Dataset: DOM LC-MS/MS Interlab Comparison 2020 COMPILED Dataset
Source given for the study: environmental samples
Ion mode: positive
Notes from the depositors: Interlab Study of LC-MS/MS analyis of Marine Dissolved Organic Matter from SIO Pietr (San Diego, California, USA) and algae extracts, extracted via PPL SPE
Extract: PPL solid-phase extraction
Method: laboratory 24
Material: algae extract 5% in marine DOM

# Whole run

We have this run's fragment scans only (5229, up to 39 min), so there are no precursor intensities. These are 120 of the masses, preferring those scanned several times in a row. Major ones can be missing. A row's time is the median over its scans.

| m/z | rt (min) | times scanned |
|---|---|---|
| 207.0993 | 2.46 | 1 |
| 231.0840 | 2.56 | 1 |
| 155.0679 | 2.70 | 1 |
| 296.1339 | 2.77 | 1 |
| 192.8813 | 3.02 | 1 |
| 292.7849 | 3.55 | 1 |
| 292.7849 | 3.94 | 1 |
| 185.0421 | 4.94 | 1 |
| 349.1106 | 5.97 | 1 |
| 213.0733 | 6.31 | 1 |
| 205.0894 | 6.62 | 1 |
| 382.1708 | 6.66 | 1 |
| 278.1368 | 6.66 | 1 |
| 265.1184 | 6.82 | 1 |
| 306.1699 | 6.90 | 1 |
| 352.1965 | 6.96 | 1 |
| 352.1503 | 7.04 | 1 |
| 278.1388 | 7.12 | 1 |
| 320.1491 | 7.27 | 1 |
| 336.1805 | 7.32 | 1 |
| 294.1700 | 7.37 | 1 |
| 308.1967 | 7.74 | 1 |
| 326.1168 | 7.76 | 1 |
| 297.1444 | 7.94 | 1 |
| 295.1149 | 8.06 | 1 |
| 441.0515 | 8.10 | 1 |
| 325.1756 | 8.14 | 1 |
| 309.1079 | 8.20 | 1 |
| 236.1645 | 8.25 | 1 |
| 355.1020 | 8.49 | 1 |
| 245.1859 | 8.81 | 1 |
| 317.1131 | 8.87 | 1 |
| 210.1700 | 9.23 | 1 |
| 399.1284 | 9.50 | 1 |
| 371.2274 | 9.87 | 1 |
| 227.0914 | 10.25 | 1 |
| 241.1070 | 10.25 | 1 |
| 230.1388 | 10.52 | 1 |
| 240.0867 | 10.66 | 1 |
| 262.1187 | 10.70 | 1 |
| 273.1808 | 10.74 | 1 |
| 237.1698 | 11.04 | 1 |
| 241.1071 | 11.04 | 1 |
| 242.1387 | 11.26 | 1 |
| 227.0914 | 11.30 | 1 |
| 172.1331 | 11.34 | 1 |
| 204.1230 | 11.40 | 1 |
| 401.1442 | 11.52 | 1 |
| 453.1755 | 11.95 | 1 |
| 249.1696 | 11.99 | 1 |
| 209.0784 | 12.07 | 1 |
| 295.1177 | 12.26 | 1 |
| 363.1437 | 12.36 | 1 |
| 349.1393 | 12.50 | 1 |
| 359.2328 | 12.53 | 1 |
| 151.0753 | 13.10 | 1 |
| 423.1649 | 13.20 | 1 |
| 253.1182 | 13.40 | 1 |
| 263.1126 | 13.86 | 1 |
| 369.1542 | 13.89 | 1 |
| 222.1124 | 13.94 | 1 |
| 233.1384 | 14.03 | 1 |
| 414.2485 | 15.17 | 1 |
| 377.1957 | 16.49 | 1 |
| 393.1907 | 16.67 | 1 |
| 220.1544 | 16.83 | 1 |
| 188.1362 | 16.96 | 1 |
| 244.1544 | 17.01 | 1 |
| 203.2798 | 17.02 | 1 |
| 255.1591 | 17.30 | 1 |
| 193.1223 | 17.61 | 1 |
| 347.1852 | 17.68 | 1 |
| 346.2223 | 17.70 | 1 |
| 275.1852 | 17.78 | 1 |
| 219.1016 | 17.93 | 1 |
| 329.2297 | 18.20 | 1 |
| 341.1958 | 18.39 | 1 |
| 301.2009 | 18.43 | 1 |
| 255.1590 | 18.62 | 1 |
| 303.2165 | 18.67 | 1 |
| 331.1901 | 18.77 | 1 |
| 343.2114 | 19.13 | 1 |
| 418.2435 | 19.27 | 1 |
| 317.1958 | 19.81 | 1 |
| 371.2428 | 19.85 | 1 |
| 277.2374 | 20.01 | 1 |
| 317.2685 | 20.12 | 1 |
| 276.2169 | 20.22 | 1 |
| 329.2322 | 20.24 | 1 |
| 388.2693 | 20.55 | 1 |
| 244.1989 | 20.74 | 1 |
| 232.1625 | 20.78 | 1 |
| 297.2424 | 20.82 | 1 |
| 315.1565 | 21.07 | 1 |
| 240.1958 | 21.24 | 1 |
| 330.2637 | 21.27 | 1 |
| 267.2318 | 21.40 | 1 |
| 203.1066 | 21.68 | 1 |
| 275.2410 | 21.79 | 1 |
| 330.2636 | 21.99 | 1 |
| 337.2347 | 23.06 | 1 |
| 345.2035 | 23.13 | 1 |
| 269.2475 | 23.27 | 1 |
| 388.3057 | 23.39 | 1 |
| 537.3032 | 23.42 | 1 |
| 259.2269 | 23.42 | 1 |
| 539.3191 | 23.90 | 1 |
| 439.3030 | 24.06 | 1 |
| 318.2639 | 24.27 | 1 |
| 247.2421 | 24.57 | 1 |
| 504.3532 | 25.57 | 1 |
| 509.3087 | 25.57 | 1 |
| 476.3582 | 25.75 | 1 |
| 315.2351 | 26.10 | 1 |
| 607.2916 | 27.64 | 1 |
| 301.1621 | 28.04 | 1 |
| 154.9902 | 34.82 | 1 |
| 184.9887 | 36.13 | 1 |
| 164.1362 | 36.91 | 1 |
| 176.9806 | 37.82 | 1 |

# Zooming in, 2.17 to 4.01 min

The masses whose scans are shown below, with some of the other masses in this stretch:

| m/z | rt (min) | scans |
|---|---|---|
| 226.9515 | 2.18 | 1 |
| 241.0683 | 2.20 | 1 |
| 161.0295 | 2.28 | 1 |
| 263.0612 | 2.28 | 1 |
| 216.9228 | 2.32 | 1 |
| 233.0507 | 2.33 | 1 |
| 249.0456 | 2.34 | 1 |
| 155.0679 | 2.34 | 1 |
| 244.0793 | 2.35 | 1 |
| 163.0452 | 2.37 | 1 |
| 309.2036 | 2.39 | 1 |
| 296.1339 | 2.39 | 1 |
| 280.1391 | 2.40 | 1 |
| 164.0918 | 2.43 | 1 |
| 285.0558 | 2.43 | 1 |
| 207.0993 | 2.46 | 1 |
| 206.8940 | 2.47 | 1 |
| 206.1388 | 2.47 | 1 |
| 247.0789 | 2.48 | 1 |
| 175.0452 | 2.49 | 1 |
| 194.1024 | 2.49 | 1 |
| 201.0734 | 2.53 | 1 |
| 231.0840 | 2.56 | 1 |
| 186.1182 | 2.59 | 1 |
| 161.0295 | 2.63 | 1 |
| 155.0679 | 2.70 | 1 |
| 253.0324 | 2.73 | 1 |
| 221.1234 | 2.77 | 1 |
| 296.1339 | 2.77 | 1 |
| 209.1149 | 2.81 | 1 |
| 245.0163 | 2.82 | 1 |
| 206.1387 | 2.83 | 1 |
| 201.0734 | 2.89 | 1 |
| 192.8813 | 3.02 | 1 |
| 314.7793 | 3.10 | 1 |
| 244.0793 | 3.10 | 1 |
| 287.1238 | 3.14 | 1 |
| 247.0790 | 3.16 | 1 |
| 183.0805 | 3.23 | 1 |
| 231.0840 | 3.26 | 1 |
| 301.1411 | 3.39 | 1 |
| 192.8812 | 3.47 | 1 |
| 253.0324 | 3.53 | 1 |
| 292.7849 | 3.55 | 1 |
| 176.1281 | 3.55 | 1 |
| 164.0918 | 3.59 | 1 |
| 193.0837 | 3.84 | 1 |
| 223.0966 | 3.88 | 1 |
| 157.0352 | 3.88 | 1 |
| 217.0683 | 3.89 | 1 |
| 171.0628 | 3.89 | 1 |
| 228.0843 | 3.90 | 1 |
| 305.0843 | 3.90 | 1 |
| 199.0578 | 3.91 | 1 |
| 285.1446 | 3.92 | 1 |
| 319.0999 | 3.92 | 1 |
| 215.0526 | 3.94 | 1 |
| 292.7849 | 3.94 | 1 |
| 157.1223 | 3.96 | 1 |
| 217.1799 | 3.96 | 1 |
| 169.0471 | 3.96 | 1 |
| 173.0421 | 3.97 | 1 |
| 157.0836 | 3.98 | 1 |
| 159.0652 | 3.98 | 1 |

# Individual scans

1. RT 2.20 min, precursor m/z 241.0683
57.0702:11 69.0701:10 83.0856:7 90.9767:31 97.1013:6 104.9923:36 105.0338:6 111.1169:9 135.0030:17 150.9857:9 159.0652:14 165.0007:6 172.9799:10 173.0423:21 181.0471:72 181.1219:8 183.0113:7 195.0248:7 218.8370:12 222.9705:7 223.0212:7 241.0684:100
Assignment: Tentatively triacetin, CC(=O)OCC(COC(C)=O)OC(C)=O or a related isomer (C9H14O6, [M+Na]+).
Peaks: 57.0702 C4H9+; 69.0701 C5H9+; 83.0856 C6H11+; 105.0338 C7H5O+; 159.0652 C7H11O4+; 173.0423 C5H10NaO5+; 181.0471 C7H10NaO4+; 241.0684 C9H14NaO6+ (precursor)
Chance of each structure for C9H14O6 [M+Na]+: triacetin, CC(=O)OCC(COC(C)=O)OC(C)=O (32%); not listed (68%)

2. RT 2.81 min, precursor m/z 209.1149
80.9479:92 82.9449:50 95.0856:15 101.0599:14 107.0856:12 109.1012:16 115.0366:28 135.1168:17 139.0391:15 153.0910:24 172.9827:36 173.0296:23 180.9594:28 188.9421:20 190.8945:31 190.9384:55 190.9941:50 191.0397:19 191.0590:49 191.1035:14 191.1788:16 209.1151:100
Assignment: Tentative composition C10H18NaO3+. This ion alone may not settle the call.

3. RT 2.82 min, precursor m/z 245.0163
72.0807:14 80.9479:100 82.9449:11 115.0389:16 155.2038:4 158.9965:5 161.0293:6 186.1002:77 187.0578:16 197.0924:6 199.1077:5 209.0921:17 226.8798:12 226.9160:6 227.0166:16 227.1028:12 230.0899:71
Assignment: No confident match or formula.

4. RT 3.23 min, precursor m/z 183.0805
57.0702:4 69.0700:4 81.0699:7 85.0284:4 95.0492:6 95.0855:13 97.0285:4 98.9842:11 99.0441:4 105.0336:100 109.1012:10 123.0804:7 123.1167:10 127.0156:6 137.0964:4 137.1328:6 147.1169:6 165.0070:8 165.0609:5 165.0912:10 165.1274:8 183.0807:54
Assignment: Tentatively Benzophenone, O=C(c1ccccc1)c1ccccc1 or a related isomer (C13H10O, [M+H]+).
Peaks: 95.0492 C6H7O+; 105.0336 C7H5O+; 183.0807 C13H11O+ (precursor)
Chance of each structure for C13H10O [M+H]+: Benzophenone, O=C(c1ccccc1)c1ccccc1 (32%); not listed (68%)

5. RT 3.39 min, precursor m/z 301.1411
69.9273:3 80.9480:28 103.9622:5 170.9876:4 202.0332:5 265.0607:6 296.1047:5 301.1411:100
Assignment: Tentative composition C16H22NaO4+.

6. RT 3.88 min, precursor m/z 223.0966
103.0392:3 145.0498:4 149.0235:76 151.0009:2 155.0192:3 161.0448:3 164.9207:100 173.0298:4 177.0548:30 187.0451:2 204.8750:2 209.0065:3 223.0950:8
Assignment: The ion is C12H15O4+.
Peaks: 145.0498 C6H9O4+; 149.0235 C8H5O3+; 177.0548 C10H9O3+; 223.0950 C12H15O4+ (precursor)

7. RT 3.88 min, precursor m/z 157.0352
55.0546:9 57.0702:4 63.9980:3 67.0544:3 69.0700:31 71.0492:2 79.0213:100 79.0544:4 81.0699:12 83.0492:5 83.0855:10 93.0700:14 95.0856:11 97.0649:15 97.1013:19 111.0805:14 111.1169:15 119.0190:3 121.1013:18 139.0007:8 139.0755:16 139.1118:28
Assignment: Tentative composition C4H13O2S2+. Some main peaks are unassigned, so the spectrum may be mixed.

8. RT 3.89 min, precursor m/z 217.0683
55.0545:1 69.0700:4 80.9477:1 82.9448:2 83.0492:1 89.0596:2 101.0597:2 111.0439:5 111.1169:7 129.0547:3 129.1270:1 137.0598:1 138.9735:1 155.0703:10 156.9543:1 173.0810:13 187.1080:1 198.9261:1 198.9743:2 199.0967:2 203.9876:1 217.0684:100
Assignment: Tentative composition C7H14NaO6+. This ion alone may not settle the call.

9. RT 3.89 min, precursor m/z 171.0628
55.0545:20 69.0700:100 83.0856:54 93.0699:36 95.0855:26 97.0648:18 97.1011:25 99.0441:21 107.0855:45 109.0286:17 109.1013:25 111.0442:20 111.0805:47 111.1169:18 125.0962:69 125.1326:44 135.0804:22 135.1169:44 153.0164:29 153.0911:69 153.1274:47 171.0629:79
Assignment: Ion C6H12NaO4+, likely [M+Na]+ of C6H12O4; structure open.

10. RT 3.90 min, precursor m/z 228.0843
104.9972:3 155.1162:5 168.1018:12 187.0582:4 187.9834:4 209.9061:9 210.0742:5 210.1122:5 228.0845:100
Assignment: Tentative composition C8H15NNaO5+. The call may need more than this one scan.

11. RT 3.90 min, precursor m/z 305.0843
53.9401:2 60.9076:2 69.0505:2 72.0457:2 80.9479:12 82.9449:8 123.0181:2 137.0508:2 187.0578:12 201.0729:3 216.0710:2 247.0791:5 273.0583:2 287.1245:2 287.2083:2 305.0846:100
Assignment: Ion C10H18NaO9+, likely [M+Na]+ of C10H18O9; structure open.

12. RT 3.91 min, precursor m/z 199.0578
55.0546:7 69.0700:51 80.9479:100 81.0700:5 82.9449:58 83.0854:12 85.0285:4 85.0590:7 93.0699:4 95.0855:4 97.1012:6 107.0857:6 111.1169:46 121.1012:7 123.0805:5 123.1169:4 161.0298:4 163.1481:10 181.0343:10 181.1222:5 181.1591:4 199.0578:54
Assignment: Tentative composition C7H12NaO5+. Some main peaks are unassigned, so the spectrum may be mixed.

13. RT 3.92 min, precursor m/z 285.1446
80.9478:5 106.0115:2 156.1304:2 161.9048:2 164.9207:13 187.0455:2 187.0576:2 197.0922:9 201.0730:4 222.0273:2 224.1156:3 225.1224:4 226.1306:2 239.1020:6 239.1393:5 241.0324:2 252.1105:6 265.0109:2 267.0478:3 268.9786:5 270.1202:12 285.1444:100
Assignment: Tentative composition C13H21N2O5+.

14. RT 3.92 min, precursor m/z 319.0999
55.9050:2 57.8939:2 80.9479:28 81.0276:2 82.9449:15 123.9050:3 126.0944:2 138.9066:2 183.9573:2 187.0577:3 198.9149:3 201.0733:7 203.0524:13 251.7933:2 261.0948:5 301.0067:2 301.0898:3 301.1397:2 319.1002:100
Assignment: Ion C11H20NaO9+, likely [M+Na]+ of C11H20O9; structure open.

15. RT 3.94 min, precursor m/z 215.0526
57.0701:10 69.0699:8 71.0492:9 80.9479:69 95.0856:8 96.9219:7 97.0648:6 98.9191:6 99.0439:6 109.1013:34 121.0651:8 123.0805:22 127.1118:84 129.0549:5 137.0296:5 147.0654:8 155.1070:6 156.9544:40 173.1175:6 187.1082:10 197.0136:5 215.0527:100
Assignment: Tentative composition C7H12NaO6+.

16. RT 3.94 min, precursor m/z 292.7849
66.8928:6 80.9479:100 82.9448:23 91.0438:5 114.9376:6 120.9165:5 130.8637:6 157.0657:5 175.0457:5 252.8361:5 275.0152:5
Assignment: Reads as inorganic or metal-containing ion.

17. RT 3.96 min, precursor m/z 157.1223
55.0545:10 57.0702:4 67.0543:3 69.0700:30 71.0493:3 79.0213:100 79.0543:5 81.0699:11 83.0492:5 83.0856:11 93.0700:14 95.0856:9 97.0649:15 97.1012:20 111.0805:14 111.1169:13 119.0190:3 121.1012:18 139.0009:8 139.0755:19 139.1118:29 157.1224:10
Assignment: Ion C9H17O2+, likely [M+H]+ of C9H16O2; structure open.
Peaks: 55.0545 C4H7+; 69.0700 C5H9+; 79.0543 C6H7+; 81.0699 C6H9+; 83.0492 C5H7O+; 83.0856 C6H11+; 93.0700 C7H9+; 95.0856 C7H11+; 97.0649 C6H9O+; 97.1012 C7H13+; 111.0805 C7H11O+; 111.1169 C8H15+; 121.1012 C9H13+; 139.1118 C9H15O+; 157.1224 C9H17O2+ (precursor)
Chance of each structure for C9H16O2 [M+H]+: Delta-nonalactone, CCCCC1CCCC(=O)O1 (10%); not listed (90%)

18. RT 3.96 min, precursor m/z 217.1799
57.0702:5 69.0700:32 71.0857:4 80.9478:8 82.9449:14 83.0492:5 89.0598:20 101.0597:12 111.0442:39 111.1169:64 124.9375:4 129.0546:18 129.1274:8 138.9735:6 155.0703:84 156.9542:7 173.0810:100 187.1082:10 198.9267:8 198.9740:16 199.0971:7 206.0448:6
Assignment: Ion C12H25O3+, likely [M+H]+ of C12H24O3; structure open.

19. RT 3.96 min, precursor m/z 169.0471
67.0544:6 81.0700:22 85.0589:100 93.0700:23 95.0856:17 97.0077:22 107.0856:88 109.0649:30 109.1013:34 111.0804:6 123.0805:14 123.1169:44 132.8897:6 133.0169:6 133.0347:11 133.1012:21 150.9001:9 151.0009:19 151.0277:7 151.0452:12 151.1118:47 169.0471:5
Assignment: Tentative composition C6H10NaO4+. Some main peaks are unassigned, so the spectrum may be mixed.

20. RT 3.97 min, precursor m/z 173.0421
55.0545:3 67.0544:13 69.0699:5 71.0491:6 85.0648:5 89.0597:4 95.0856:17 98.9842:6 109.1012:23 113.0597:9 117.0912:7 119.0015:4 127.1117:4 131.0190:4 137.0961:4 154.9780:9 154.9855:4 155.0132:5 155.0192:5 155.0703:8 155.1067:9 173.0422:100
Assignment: Small ions: 89.0597 C4H9O2+, 71.0491 C4H7O+. Often a marker: 89.0597 (polyethylene glycol unit); isomers are possible.

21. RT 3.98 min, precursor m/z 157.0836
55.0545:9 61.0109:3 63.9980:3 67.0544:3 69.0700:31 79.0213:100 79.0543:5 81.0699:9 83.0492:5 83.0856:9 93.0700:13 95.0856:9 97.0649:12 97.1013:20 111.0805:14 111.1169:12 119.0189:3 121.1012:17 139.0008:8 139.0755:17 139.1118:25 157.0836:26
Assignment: Ion C6H14NaO3+, likely [M+Na]+ of C6H14O3; structure open. Some main peaks are unassigned, so the spectrum may be mixed.

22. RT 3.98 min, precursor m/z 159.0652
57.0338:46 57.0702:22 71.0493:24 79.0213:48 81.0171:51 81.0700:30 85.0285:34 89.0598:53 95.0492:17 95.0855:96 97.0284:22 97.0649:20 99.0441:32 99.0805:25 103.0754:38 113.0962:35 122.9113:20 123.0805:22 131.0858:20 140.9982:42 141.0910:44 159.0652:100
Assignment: Ion C7H11O4+, likely [M+H]+ of C7H10O4; structure open.
Peaks: 57.0338 C3H5O+; 57.0702 C4H9+; 71.0493 C4H7O+; 81.0700 C6H9+; 85.0285 C4H5O2+; 89.0598 C4H9O2+; 95.0492 C6H7O+; 97.0284 C5H5O2+; 97.0649 C6H9O+; 99.0441 C5H7O2+; 103.0754 C5H11O2+; 159.0652 C7H11O4+ (precursor)

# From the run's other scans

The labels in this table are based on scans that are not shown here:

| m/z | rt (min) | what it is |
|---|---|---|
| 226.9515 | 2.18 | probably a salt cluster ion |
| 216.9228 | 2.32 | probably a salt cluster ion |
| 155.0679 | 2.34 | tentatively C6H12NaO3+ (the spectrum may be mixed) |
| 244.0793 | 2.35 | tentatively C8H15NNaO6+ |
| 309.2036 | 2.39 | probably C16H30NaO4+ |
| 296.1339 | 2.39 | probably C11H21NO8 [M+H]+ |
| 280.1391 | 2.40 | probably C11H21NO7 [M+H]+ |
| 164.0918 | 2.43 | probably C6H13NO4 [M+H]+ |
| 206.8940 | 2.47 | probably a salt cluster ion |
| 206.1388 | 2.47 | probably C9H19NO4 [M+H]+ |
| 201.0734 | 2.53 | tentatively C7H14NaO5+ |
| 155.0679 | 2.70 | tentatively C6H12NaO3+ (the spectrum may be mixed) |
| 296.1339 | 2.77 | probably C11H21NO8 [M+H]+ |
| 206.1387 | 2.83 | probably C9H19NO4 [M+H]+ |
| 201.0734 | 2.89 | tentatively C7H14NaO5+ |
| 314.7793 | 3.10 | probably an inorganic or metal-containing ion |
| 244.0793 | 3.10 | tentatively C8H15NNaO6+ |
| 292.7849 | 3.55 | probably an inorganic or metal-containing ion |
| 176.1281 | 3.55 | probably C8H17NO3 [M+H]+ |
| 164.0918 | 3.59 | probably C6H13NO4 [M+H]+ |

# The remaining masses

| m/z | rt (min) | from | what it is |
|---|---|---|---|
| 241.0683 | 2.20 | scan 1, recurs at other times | tentatively triacetin or an isomer, C9H14O6 [M+Na]+ (perhaps background, or a peak's tail) |
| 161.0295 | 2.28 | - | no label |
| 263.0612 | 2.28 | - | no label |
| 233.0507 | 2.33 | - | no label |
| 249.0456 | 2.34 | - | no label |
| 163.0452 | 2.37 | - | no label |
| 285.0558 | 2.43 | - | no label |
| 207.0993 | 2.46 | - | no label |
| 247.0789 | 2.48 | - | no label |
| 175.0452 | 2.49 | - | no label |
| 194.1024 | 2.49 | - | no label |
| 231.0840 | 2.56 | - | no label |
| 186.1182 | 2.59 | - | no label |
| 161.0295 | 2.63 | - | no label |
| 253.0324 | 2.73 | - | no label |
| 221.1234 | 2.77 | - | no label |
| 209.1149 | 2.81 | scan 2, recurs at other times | tentatively C10H18NaO3+ (perhaps background, or a peak's tail) |
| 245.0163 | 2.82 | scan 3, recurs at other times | no label (perhaps background, or a peak's tail) |
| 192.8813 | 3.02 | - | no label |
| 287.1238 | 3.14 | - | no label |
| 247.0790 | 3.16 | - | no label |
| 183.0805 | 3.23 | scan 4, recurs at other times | tentatively Benzophenone or an isomer, C13H10O [M+H]+, usually a lab contaminant (perhaps background, or a peak's tail) |
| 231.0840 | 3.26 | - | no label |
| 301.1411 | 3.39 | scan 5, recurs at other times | tentatively C16H22NaO4+ (perhaps background, or a peak's tail) |
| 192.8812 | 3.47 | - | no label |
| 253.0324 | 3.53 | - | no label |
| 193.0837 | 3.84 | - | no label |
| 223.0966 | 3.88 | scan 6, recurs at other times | C12H15O4+ (perhaps background, or a peak's tail) |
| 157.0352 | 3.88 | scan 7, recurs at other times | tentatively C4H13O2S2+ (the spectrum may be mixed) (perhaps background, or a peak's tail) |
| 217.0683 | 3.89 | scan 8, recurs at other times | tentatively C7H14NaO6+ (perhaps background, or a peak's tail) |
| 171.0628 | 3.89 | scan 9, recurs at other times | probably C6H12O4 [M+Na]+ (perhaps background, or a peak's tail) |
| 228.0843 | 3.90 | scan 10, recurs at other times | tentatively C8H15NNaO5+ (perhaps background, or a peak's tail) |
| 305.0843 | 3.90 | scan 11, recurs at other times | probably C10H18O9 [M+Na]+ (perhaps background, or a peak's tail) |
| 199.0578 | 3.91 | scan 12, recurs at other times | tentatively C7H12NaO5+ (the spectrum may be mixed) (perhaps background, or a peak's tail) |
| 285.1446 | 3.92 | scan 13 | tentatively C13H21N2O5+ |
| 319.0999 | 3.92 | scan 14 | probably C11H20O9 [M+Na]+ |
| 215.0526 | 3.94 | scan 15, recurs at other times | tentatively C7H12NaO6+ (perhaps background, or a peak's tail) |
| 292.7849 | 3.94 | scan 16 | probably an inorganic or metal-containing ion |
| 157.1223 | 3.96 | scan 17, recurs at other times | probably C9H16O2 [M+H]+ (perhaps background, or a peak's tail) |
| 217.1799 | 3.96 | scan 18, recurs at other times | probably C12H24O3 [M+H]+ (perhaps background, or a peak's tail) |
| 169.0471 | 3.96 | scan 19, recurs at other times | tentatively C6H10NaO4+ (the spectrum may be mixed) (perhaps background, or a peak's tail) |
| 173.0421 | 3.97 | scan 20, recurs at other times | no label (perhaps background, or a peak's tail) |
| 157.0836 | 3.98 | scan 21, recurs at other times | probably C6H14O3 [M+Na]+ (the spectrum may be mixed) (perhaps background, or a peak's tail) |
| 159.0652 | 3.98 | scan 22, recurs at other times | probably C7H10O4 [M+H]+ (perhaps background, or a peak's tail) |